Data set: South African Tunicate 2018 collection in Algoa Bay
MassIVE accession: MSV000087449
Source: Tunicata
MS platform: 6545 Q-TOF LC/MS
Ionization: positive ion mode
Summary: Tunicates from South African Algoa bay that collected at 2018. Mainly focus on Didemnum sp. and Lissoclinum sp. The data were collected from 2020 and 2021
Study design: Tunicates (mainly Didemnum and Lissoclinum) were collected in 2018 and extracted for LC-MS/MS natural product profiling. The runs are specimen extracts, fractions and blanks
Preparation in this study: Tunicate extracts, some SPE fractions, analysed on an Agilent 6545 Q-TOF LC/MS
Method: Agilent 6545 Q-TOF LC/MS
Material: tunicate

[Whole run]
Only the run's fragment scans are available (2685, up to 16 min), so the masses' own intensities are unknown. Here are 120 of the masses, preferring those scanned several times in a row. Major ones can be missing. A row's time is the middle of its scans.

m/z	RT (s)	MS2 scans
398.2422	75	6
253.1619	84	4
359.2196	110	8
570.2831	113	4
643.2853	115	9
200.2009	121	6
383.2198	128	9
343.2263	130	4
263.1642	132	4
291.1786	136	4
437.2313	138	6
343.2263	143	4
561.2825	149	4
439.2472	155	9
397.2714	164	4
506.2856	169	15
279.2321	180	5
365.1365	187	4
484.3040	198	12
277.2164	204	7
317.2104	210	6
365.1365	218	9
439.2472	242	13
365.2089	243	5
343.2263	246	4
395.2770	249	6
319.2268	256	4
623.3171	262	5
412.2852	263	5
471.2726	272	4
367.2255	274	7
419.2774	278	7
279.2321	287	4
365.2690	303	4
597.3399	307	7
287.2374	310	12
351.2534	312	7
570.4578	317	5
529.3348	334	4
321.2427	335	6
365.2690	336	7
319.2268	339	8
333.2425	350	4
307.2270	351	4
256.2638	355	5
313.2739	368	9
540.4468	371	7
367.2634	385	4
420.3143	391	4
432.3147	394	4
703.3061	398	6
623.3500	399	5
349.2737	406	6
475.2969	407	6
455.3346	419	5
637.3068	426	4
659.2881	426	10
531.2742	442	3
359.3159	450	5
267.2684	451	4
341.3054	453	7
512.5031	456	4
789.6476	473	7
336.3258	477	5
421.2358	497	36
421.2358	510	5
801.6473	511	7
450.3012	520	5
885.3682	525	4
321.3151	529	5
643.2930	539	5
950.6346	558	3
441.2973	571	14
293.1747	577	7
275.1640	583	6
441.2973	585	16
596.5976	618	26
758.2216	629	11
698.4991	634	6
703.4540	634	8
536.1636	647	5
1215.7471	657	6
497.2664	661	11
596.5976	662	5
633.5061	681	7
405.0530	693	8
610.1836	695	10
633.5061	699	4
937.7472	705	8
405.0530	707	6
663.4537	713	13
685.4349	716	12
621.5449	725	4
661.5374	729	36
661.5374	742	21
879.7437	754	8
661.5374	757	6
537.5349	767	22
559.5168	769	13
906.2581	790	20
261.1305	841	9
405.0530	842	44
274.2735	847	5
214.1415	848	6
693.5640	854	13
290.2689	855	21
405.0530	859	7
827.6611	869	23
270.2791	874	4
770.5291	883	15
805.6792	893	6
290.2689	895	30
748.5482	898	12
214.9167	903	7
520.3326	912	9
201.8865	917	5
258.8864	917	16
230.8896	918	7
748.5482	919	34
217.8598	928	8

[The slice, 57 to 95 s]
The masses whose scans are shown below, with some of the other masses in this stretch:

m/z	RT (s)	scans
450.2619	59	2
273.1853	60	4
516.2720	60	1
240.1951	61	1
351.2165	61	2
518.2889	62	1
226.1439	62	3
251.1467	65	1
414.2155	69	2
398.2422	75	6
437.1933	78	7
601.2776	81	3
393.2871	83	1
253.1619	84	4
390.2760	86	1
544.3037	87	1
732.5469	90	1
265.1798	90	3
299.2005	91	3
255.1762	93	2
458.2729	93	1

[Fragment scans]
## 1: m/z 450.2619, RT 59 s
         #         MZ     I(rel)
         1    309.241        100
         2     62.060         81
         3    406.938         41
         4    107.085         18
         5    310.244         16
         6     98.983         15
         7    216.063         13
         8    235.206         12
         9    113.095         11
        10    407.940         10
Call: [M+H]+ of LPE 16:2, C21H40NO7P (rule-based lipid annotation).
Fragment ions:
  m/z 62.060 C2H8NO+
  m/z 98.983 H4O4P+
  m/z 107.085 C8H11+
  m/z 216.063 C5H15NO6P+
  m/z 235.206 C16H27O+
  m/z 309.241 C19H33O3+

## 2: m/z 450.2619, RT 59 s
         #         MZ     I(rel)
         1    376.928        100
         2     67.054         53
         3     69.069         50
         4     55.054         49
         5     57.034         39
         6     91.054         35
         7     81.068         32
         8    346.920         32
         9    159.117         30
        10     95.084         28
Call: Composition C21H41NO7P+; not identified further. A better scan would help confirm this.

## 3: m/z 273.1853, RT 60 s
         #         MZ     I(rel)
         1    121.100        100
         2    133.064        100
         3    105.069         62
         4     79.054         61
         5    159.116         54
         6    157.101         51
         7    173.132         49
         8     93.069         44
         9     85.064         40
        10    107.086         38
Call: Best ion formula, uncertain: C18H25O2+.
Fragment ions:
  m/z 79.054 C6H7+
  m/z 93.069 C7H9+
  m/z 105.069 C8H9+
  m/z 107.086 C8H11+
  m/z 133.064 C9H9O+
  m/z 157.101 C12H13+
  m/z 173.132 C13H17+

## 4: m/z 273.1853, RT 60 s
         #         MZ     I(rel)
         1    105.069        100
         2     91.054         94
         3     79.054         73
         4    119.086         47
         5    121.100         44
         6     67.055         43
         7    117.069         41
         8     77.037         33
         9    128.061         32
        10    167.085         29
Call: Fragments with one fitting formula: 121.100 C9H13+, 119.086 C9H11+, 117.069 C9H9+, 105.069 C8H9+, 91.054 C7H7+, 79.054 C6H7+, 67.055 C5H7+. Commonly read as 91.054 (benzyl or tropylium), though other structures fit. No formula scored well. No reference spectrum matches.

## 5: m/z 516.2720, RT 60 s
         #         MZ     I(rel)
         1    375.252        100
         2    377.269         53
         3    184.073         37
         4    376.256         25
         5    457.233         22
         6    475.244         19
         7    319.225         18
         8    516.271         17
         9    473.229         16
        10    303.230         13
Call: Best ion formula, uncertain: C25H43NO8P+.
Fragment ions:
  m/z 184.073 C5H15NO4P+
  m/z 303.230 C20H31O2+
  m/z 319.225 C20H31O3+
  m/z 375.252 C23H35O4+
  m/z 377.269 C23H37O4+
  m/z 457.233 C23H38O7P+
  m/z 473.229 C23H38O8P+
  m/z 475.244 C23H40O8P+
  m/z 516.271 precursor

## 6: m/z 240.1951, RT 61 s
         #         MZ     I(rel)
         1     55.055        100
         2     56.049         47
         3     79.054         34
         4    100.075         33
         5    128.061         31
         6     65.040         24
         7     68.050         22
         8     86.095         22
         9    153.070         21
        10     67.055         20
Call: Best ion formula, uncertain: C14H26NO2+.
Fragment ions:
  m/z 55.055 C4H7+
  m/z 56.049 C3H6N+
  m/z 67.055 C5H7+
  m/z 68.050 C4H6N+
  m/z 79.054 C6H7+
  m/z 100.075 C5H10NO+

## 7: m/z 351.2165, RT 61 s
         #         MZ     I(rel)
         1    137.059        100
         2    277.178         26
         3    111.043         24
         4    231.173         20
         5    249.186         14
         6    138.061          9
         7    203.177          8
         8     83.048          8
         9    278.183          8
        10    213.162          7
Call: Ion C20H31O5+, likely [M+H]+ of C20H30O5; structure open.
Fragment ions:
  m/z 83.048 C5H7O+
  m/z 111.043 C6H7O2+
  m/z 137.059 C8H9O2+
  m/z 231.173 C16H23O+
  m/z 249.186 C16H25O2+

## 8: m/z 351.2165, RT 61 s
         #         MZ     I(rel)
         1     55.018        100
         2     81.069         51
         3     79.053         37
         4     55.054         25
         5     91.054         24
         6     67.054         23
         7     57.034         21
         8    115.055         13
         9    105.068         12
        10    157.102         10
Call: Ion C20H31O5+, likely [M+H]+ of C20H30O5; structure open.
Possible structures for C20H30O5 [M+H]+ (probability):
  0.29 Andrographolide, C=C1CCC2C(C)(CO)C(O)CCC2(C)C1CC=C1C(=O)OCC1O
  0.03 CC1(C)CCCC2(C)C1CCC1(CO)OC(C3=CC(=O)OC3O)CC12
  0.68 not listed
Fragment ions:
  m/z 55.018 C3H3O+
  m/z 55.054 C4H7+
  m/z 57.034 C3H5O+
  m/z 67.054 C5H7+
  m/z 79.053 C6H7+
  m/z 81.069 C6H9+
  m/z 91.054 C7H7+
  m/z 115.055 C9H7+

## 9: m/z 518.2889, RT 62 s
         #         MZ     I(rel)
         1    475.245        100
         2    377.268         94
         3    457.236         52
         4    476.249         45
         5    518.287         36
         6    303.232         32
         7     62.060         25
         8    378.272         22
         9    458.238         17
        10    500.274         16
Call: Best ion formula, uncertain: C25H45NO8P+. Likely class: Glycerophospholipids.
Fragment ions:
  m/z 62.060 C2H8NO+
  m/z 303.232 C20H31O2+
  m/z 377.268 C23H37O4+
  m/z 457.236 C23H38O7P+
  m/z 475.245 C23H40O8P+
  m/z 500.274 C25H43NO7P+
  m/z 518.287 precursor

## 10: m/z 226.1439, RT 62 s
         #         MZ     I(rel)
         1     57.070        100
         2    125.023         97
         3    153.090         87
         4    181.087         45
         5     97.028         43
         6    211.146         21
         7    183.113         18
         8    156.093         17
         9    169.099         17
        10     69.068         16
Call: Ion C12H20NO3+, likely [M+H]+ of C12H19NO3; structure open.
Fragment ions:
  m/z 57.070 C4H9+
  m/z 97.028 C5H5O2+
  m/z 125.023 C6H5O3+
  m/z 153.090 C9H13O2+
  m/z 156.093 C12H12+•

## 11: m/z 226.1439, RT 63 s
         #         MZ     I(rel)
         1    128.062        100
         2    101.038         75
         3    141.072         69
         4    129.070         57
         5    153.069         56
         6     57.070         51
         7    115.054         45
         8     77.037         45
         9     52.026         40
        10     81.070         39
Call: Best ion formula, uncertain: C12H20NO3+.
Fragment ions:
  m/z 57.070 C4H9+
  m/z 81.070 C6H9+
  m/z 101.038 C8H5+
  m/z 115.054 C9H7+
  m/z 128.062 C10H8+•
  m/z 129.070 C10H9+

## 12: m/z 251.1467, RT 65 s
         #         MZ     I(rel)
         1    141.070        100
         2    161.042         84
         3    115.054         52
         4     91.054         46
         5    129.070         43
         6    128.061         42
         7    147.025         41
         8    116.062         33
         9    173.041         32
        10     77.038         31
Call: Fragments with one fitting formula: 91.054 C7H7+, 77.038 C6H5+. Commonly read as 91.054 (benzyl or tropylium), though other structures fit. Candidate ion formulas, none certain: C15H23OS+, score 0.18. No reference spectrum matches.

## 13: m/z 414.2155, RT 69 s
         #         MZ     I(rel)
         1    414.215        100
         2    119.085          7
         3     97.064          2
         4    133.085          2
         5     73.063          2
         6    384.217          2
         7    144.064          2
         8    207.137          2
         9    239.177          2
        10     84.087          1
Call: Best ion formula, uncertain: C21H33KN3O3+. Another ion of the same compound would help confirm this.
Fragment ions:
  m/z 97.064 C6H9O+
  m/z 119.085 C9H11+
  m/z 414.215 precursor

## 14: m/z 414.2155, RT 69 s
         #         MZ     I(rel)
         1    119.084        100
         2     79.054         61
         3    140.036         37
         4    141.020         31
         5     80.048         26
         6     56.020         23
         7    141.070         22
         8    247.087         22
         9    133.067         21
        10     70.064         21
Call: Fragments with one fitting formula: 141.070 C11H9+, 79.054 C6H7+. No formula scored well. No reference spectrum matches.

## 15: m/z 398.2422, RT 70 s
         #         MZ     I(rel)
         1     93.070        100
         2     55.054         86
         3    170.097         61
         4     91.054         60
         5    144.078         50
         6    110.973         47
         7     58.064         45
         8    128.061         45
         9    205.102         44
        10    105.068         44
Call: Best ion formula, uncertain: C21H33N3NaO3+. Another ion of the same compound would help confirm this.
Fragment ions:
  m/z 55.054 C4H7+
  m/z 58.064 C3H8N+
  m/z 91.054 C7H7+
  m/z 93.070 C7H9+
  m/z 144.078 C8H11NNa+
  m/z 170.097 C12H12N+
  m/z 205.102 C16H13+

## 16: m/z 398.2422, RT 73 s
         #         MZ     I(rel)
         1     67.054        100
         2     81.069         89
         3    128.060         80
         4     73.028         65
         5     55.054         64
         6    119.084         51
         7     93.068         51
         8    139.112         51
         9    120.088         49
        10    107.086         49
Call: Fragments with one fitting formula: 139.112 C9H15O+, 107.086 C8H11+, 73.028 C3H5O2+, 67.054 C5H7+, 55.054 C4H7+. No formula scored well. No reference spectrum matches.

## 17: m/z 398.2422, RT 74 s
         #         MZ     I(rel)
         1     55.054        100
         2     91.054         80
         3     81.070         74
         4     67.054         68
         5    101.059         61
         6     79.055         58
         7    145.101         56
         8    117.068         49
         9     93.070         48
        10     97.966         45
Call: Fragments with one fitting formula: 145.101 C11H13+, 93.070 C7H9+, 91.054 C7H7+, 81.070 C6H9+, 79.055 C6H7+, 67.054 C5H7+, 55.054 C4H7+. Commonly read as 91.054 (benzyl or tropylium), though other structures fit. No formula scored well. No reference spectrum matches.

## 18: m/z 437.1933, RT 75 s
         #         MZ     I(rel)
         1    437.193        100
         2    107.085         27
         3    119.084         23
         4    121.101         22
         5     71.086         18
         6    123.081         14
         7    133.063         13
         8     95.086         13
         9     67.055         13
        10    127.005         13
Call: [M+Na]+ of C24H30O6; best candidate, uncertain: Eplerenone, COC(=O)C1CC2=CC(=O)CCC2(C)C23OC2CC2(C)C(CCC24CCC(=O)O4)C13. A better scan would help confirm this.
Possible structures for C24H30O6 [M+Na]+ (probability):
  0.53 Eplerenone, COC(=O)C1CC2=CC(=O)CCC2(C)C23OC2CC2(C)C(CCC24CCC(=O)O4)C13
  0.47 not listed
Fragment ions:
  m/z 67.055 C5H7+
  m/z 71.086 C5H11+
  m/z 95.086 C7H11+
  m/z 107.085 C8H11+
  m/z 119.084 C9H11+
  m/z 121.101 C9H13+
  m/z 123.081 C8H11O+
  m/z 133.063 C7H10NaO+
  m/z 437.193 precursor

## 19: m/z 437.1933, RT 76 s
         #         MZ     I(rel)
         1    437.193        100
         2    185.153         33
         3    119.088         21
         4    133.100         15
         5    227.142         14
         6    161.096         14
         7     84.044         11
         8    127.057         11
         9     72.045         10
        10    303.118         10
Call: [M+Na]+ of C24H30O6; best candidate, uncertain: Eplerenone, COC(=O)C1CC2=CC(=O)CCC2(C)C23OC2CC2(C)C(CCC24CCC(=O)O4)C13.
Possible structures for C24H30O6 [M+Na]+ (probability):
  0.56 Eplerenone, COC(=O)C1CC2=CC(=O)CCC2(C)C23OC2CC2(C)C(CCC24CCC(=O)O4)C13
  0.44 not listed
Fragment ions:
  m/z 161.096 C11H13O+
  m/z 185.153 C11H21O2+
  m/z 227.142 C16H19O+
  m/z 437.193 precursor

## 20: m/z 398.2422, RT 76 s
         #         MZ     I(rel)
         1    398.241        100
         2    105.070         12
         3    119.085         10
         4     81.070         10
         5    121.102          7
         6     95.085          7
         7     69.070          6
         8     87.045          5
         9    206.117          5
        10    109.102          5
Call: Fragments with one fitting formula: 119.085 C9H11+, 105.070 C8H9+, 95.085 C7H11+, 81.070 C6H9+, 69.070 C5H9+. No formula scored well. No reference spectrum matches.

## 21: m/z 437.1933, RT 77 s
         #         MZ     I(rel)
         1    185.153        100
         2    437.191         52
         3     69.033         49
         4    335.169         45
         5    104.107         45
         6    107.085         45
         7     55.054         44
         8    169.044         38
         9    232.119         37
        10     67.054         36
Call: Best ion formula, uncertain: C24H30NaO6+. A better scan would help confirm this.
Possible structures for C24H30O6 [M+Na]+ (probability):
  0.23 Eplerenone, COC(=O)C1CC2=CC(=O)CCC2(C)C23OC2CC2(C)C(CCC24CCC(=O)O4)C13
  0.77 not listed
Fragment ions:
  m/z 55.054 C4H7+
  m/z 67.054 C5H7+
  m/z 69.033 C4H5O+
  m/z 107.085 C8H11+
  m/z 185.153 C11H21O2+
  m/z 437.191 precursor

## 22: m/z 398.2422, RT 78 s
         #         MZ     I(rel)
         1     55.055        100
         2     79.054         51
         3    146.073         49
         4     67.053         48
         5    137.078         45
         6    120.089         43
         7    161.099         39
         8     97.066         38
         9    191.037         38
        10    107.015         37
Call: Fragments with one fitting formula: 97.066 C6H9O+, 79.054 C6H7+, 55.055 C4H7+. No formula scored well. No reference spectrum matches.

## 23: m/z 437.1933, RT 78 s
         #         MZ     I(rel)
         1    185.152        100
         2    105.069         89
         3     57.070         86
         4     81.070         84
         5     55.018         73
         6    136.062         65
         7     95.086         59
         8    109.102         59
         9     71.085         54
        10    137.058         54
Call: Fragments with one fitting formula: 109.102 C8H13+, 105.069 C8H9+, 95.086 C7H11+, 81.070 C6H9+, 71.085 C5H11+, 57.070 C4H9+, 55.018 C3H3O+. No formula scored well. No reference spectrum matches.

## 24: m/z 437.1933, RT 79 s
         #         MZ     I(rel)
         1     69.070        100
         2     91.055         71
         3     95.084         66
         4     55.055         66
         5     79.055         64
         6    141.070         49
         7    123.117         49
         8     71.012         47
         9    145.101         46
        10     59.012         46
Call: Fragments with one fitting formula: 145.101 C11H13+, 141.070 C11H9+, 123.117 C9H15+, 91.055 C7H7+, 71.012 C3H3O2+, 69.070 C5H9+, 59.012 C2H3O2+. Commonly read as 91.055 (benzyl or tropylium), though other structures fit. No formula scored well. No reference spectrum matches.

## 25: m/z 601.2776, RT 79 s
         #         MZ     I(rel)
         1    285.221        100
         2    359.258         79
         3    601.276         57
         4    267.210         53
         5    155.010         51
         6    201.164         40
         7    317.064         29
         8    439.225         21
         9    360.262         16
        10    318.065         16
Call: Probably LPI 20:5, C29H47O12P, as [M+H-H2O]+.
Fragment ions:
  m/z 155.010 C3H8O5P+
  m/z 201.164 C15H21+
  m/z 267.210 C20H27+
  m/z 285.221 C20H29O+
  m/z 318.065 C16H15O5P+•
  m/z 359.258 C23H35O3+
  m/z 439.225 C23H36O6P+
  m/z 601.276 precursor

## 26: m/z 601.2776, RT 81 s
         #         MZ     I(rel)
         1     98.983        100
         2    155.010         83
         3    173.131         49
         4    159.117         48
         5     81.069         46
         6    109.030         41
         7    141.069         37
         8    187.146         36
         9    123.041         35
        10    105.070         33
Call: A weak lead: LPI 20:5, C29H47O12P, [M+H-H2O]+. A better scan would help confirm this.
Fragment ions:
  m/z 81.069 C6H9+
  m/z 98.983 H4O4P+
  m/z 105.070 C8H9+
  m/z 141.069 C11H9+
  m/z 155.010 C3H8O5P+
  m/z 159.117 C12H15+
  m/z 173.131 C13H17+

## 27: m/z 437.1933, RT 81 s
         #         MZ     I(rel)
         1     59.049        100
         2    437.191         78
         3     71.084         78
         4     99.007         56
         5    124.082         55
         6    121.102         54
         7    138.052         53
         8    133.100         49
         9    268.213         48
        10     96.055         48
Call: Fragments with one fitting formula: 121.102 C9H13+, 99.007 C4H3O3+, 96.055 C4H6N3+, 59.049 C3H7O+. No formula scored well. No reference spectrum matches.

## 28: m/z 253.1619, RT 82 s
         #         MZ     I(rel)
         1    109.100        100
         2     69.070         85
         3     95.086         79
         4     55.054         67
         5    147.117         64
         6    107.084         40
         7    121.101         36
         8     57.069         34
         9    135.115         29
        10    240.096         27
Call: Best ion formula, uncertain: C15H25OS+. A better scan would help confirm this.
Fragment ions:
  m/z 55.054 C4H7+
  m/z 57.069 C4H9+
  m/z 69.070 C5H9+
  m/z 95.086 C7H11+
  m/z 121.101 C9H13+
  m/z 147.117 C11H15+

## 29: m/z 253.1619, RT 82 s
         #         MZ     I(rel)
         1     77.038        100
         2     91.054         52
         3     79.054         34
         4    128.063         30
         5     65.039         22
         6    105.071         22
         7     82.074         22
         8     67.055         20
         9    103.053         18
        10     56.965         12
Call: Best ion formula, uncertain: C15H25OS+. A better scan would help confirm this.
Fragment ions:
  m/z 65.039 C5H5+
  m/z 67.055 C5H7+
  m/z 77.038 C6H5+
  m/z 79.054 C6H7+
  m/z 91.054 C7H7+
  m/z 105.071 C8H9+

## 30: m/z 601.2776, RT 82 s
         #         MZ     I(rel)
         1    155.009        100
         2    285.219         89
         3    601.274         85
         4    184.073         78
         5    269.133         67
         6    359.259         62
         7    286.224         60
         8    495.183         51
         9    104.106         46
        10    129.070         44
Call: Fragments with one fitting formula: 129.070 C10H9+, 104.106 C5H14NO+. Commonly read as 104.106 (choline), though other structures fit. No formula scored well. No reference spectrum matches.

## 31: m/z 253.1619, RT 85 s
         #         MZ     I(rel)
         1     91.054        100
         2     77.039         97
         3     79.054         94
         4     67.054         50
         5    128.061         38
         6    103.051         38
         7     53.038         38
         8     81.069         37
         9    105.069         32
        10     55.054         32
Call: Fragments with one fitting formula: 105.069 C8H9+, 91.054 C7H7+, 81.069 C6H9+, 79.054 C6H7+, 77.039 C6H5+, 67.054 C5H7+, 55.054 C4H7+, 53.038 C4H5+. Commonly read as 91.054 (benzyl or tropylium), though other structures fit. No formula scored well. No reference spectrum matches.

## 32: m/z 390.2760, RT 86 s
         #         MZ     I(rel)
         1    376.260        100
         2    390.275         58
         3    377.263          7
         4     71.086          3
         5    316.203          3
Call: Candidate ion formulas, none certain: C22H36N3O3+, score 0.39. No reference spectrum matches.

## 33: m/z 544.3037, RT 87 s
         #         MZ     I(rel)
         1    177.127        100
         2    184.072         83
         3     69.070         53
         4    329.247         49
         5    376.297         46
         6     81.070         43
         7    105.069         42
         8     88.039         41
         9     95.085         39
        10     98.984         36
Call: Fragments with one fitting formula: 95.085 C7H11+, 88.039 C3H6NO2+, 81.070 C6H9+, 69.070 C5H9+. Candidate ion formulas, none certain: C27H47NO8P+, score 0.34. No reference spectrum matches.

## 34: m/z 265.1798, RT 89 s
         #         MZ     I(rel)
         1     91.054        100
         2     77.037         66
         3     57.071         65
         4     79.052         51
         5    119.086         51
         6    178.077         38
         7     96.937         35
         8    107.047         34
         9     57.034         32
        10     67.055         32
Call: Composition C16H25O3+; not identified further. Much of the strong signal is not assigned to this ion.

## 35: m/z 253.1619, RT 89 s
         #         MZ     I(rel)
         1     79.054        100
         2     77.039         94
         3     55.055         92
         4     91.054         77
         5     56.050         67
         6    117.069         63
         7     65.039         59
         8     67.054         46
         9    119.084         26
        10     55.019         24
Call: Fragments with one fitting formula: 91.054 C7H7+, 79.054 C6H7+, 77.039 C6H5+, 67.054 C5H7+, 65.039 C5H5+, 55.055 C4H7+. Commonly read as 91.054 (benzyl or tropylium), though other structures fit. No formula scored well. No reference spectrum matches.

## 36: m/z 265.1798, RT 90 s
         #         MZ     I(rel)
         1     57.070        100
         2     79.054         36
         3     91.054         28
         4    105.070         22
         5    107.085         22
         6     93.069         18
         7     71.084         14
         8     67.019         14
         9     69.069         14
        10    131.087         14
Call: Composition C16H25O3+; not identified further.
Fragment ions:
  m/z 57.070 C4H9+
  m/z 69.069 C5H9+
  m/z 79.054 C6H7+
  m/z 91.054 C7H7+
  m/z 93.069 C7H9+
  m/z 105.070 C8H9+
  m/z 107.085 C8H11+

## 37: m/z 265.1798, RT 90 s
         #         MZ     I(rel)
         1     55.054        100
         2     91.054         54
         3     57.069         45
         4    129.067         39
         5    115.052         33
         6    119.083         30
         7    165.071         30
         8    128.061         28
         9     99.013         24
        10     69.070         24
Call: Composition C16H25O3+; not identified further.

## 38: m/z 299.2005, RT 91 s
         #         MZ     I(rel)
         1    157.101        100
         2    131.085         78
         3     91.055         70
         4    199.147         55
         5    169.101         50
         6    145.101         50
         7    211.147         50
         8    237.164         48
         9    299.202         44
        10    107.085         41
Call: Composition C20H27O2+; not identified further.
Fragment ions:
  m/z 91.055 C7H7+
  m/z 107.085 C8H11+
  m/z 131.085 C10H11+
  m/z 145.101 C11H13+
  m/z 157.101 C12H13+
  m/z 169.101 C13H13+
  m/z 199.147 C15H19+
  m/z 211.147 C16H19+
  m/z 237.164 C18H21+
  m/z 299.202 precursor

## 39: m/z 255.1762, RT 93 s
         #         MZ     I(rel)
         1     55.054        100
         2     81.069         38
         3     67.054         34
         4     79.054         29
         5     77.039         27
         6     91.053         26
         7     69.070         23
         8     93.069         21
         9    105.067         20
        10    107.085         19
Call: Fragments with one fitting formula: 107.085 C8H11+, 93.069 C7H9+, 81.069 C6H9+, 79.054 C6H7+, 69.070 C5H9+, 67.054 C5H7+, 55.054 C4H7+. No formula scored well. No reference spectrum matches.

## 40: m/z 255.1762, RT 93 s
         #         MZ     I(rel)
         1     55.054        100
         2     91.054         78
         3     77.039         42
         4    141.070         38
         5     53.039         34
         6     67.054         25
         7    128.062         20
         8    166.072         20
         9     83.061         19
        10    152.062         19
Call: Fragments with one fitting formula: 141.070 C11H9+, 77.039 C6H5+, 67.054 C5H7+, 55.054 C4H7+, 53.039 C4H5+. No formula scored well. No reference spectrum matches.

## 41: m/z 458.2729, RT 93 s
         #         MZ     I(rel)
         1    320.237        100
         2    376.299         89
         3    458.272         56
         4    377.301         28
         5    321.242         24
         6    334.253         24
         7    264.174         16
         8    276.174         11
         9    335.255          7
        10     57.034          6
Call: Fragments with one fitting formula: 57.034 C3H5O+. Candidate ion formulas, none certain: C27H40NO3S+, score 0.48. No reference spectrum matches.

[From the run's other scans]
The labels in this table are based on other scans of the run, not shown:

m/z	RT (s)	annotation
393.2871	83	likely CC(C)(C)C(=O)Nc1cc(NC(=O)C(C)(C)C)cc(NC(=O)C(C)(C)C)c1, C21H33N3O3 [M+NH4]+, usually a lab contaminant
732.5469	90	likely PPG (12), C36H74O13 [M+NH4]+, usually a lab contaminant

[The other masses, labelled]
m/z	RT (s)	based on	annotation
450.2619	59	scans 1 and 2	LPE 16:2, C21H40NO7P [M+H]+
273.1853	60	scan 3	tentatively C18H25O2+
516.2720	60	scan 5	tentatively C25H43NO8P+
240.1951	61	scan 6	tentatively C14H26NO2+
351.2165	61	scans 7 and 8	probably C20H30O5 [M+H]+
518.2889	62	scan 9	tentatively C25H45NO8P+
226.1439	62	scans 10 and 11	probably C12H19NO3 [M+H]+
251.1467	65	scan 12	unassigned
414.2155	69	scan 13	tentatively C21H33KN3O3+
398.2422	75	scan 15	tentatively C21H33N3NaO3+
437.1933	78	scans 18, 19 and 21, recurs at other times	tentatively Eplerenone, C24H30O6 [M+Na]+ (perhaps background, or a peak's tail)
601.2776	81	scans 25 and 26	likely LPI 20:5, C29H47O12P [M+H-H2O]+
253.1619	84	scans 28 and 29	tentatively C15H25OS+
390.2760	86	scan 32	unassigned
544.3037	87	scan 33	unassigned
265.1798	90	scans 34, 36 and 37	probably C16H25O3+ (the spectrum may be mixed)
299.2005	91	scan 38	C20H27O2+
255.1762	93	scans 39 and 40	unassigned
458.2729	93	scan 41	unassigned